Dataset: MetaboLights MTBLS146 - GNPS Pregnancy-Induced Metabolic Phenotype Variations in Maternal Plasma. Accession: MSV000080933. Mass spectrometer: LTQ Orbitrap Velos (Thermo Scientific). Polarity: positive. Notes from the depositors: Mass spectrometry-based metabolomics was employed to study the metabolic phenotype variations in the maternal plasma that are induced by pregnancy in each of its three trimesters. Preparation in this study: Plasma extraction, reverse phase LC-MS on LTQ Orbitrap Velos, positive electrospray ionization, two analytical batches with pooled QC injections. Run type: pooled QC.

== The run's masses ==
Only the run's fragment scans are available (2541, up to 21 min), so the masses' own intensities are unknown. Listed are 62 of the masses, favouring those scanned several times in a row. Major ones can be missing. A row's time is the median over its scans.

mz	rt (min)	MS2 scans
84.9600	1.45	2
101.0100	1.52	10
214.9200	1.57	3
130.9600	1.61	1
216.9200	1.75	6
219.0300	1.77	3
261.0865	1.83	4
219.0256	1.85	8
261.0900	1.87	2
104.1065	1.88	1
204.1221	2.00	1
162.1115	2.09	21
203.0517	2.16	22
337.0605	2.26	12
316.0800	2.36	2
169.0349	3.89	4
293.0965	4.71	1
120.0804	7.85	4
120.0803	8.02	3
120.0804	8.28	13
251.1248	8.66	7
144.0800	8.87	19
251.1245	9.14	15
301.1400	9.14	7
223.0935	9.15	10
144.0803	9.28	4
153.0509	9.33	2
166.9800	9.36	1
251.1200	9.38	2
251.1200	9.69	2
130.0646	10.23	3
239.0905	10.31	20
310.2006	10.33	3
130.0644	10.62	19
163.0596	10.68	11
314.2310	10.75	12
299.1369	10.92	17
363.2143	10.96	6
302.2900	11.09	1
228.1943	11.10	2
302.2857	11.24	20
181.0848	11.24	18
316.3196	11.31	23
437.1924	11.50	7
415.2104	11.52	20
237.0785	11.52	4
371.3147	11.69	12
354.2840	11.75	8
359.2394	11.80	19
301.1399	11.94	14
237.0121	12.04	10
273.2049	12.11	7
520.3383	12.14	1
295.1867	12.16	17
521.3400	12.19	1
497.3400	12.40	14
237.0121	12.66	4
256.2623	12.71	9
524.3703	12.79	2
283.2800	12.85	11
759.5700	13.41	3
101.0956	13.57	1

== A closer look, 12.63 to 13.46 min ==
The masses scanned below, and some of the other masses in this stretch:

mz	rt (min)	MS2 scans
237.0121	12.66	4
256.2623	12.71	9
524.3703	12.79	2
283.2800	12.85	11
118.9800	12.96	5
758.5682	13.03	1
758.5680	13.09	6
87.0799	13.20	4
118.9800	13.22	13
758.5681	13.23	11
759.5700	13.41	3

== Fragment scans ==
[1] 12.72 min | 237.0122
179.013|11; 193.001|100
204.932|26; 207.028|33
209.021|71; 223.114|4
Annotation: Reads as inorganic or metal-containing ion. This scan alone may not settle the call.

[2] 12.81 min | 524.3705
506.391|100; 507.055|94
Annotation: Tentative composition C26H55NO7P+. This scan alone may not settle the call. Some main peaks are unassigned, so the spectrum may be mixed.

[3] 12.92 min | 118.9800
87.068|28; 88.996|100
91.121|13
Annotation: Reads as inorganic or metal-containing ion. This scan alone may not settle the call.

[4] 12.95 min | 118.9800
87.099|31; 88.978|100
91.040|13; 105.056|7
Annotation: Reads as inorganic or metal-containing ion. This scan alone may not settle the call.

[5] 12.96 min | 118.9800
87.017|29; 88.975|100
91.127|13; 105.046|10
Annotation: Reads as inorganic or metal-containing ion. This scan alone may not settle the call.

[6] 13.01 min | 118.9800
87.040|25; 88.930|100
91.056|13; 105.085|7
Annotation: Reads as inorganic or metal-containing ion. This scan alone may not settle the call.

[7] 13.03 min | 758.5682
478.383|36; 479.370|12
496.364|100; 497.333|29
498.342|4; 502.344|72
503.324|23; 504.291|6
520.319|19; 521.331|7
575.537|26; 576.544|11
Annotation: Tentative composition C42H81NO8P+. This scan alone may not settle the call.
Peak formulas, by exact mass:
  479.370: C29H51O5+
  576.544: C34H75NO3P+ (C8H6O5 lost)

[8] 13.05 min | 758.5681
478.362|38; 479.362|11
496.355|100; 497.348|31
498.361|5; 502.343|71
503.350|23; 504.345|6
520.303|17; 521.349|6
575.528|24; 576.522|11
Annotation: Tentative composition C42H81NO8P+. This scan alone may not settle the call.
Peak formulas, by exact mass:
  478.362: C25H53NO5P+
  496.355: C28H51NO4P+
  503.350: C27H52O6P+
  520.303: C25H47NO8P+

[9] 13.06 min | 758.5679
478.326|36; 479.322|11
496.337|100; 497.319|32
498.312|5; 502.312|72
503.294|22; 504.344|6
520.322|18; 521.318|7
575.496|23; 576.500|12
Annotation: Tentative composition C42H81NO8P+. This scan alone may not settle the call.
Peak formulas, by exact mass:
  478.326: C24H49NO6P+
  496.337: C24H51NO7P+
  497.319: C24H50O8P+
  504.344: C26H51NO6P+
  576.500: C36H66NO4+ (C6H15O4P lost)

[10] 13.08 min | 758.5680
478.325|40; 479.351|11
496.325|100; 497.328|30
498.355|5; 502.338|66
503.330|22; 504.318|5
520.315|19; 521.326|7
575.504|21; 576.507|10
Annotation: Tentative composition C42H81NO8P+. This scan alone may not settle the call.

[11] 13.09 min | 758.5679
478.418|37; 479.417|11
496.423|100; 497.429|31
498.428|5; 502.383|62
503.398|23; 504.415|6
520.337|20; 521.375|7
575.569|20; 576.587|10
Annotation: Tentative composition C42H81NO8P+. This scan alone may not settle the call.
Peak formulas, by exact mass:
  504.415: C28H59NO4P+
  520.337: C26H51NO7P+

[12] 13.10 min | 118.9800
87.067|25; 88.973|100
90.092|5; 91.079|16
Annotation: Reads as inorganic or metal-containing ion. This scan alone may not settle the call.

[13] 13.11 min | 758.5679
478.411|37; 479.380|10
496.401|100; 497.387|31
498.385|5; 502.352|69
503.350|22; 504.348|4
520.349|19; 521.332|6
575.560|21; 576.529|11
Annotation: A weak lead: PC 34:2, C42H80NO8P, [M+H]+. This scan alone may not settle the call.
Peak formulas, by exact mass:
  496.401: C29H54NO5+
  502.352: C23H53NO8P+
  503.350: C27H52O6P+

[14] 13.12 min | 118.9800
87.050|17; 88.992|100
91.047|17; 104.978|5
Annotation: Reads as inorganic or metal-containing ion. This scan alone may not settle the call.

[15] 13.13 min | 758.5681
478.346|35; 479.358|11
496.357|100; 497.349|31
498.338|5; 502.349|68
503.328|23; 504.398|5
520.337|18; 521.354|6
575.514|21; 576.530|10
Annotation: Tentative composition C42H81NO8P+. This scan alone may not settle the call.
Peak formulas, by exact mass:
  496.357: C28H51NO4P+
  502.349: C23H53NO8P+
  520.337: C26H51NO7P+

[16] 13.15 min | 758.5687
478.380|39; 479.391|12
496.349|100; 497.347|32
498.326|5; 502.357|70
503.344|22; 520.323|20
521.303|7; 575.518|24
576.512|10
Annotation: Tentative composition C42H81NO8P+. This scan alone may not settle the call.

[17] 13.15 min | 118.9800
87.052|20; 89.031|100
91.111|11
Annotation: Reads as inorganic or metal-containing ion. This scan alone may not settle the call.

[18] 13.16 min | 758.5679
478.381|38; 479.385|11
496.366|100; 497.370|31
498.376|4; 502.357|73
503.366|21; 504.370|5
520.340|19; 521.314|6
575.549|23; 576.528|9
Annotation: Tentative composition C42H81NO8P+.

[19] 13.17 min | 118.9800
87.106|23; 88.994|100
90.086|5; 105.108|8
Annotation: Reads as inorganic or metal-containing ion. This scan alone may not settle the call.

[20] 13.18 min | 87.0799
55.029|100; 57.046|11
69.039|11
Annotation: Composition C5H11O+; not identified further. This scan alone may not settle the call. Some main peaks are unassigned, so the spectrum may be mixed.

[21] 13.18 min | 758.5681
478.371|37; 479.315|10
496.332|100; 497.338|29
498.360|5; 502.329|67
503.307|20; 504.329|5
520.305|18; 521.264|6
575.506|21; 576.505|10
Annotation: Tentative composition C42H81NO8P+. This scan alone may not settle the call.
Peak formulas, by exact mass:
  479.315: C24H48O7P+
  497.338: C28H50O5P+
  498.360: C24H53NO7P+
  502.329: C26H49NO6P+
  520.305: C25H47NO8P+
  575.506: C37H67O4+ (C5H14NO4P lost)

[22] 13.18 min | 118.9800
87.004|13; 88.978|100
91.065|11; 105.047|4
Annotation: Reads as inorganic or metal-containing ion. This scan alone may not settle the call.

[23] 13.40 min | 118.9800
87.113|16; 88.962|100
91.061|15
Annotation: Reads as inorganic or metal-containing ion. This scan alone may not settle the call.

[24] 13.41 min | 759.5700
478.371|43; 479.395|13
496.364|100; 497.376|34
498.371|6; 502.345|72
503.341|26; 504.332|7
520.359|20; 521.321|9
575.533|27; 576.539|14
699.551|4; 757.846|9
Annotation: Composition C42H81NO8P+; not identified further. What was isolated is the M+1 isotope of that ion.

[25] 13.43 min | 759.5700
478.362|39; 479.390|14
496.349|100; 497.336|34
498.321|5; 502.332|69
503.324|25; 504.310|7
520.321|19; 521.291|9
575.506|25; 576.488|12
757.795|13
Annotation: Tentative composition C42H81NO8P+. What was isolated is the M+1 isotope of that ion.

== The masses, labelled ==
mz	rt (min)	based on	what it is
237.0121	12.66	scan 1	probably an inorganic or metal-containing ion
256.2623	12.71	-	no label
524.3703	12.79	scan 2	tentatively C26H55NO7P+ (the spectrum may be mixed)
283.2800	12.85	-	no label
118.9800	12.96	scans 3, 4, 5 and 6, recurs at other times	probably an inorganic or metal-containing ion (perhaps background, or a peak's tail)
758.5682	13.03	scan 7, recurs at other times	tentatively C42H81NO8P+ (perhaps background, or a peak's tail)
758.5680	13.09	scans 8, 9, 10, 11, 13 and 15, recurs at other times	tentatively PC 34:2, C42H80NO8P [M+H]+ (perhaps background, or a peak's tail)
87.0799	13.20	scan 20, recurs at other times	probably C5H11O+ (the spectrum may be mixed) (perhaps background, or a peak's tail)
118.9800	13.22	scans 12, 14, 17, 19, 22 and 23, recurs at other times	probably an inorganic or metal-containing ion (perhaps background, or a peak's tail)
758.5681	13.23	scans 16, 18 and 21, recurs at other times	tentatively C42H81NO8P+ (perhaps background, or a peak's tail)
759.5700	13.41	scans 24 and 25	perhaps an isotope peak of C42H81NO8P+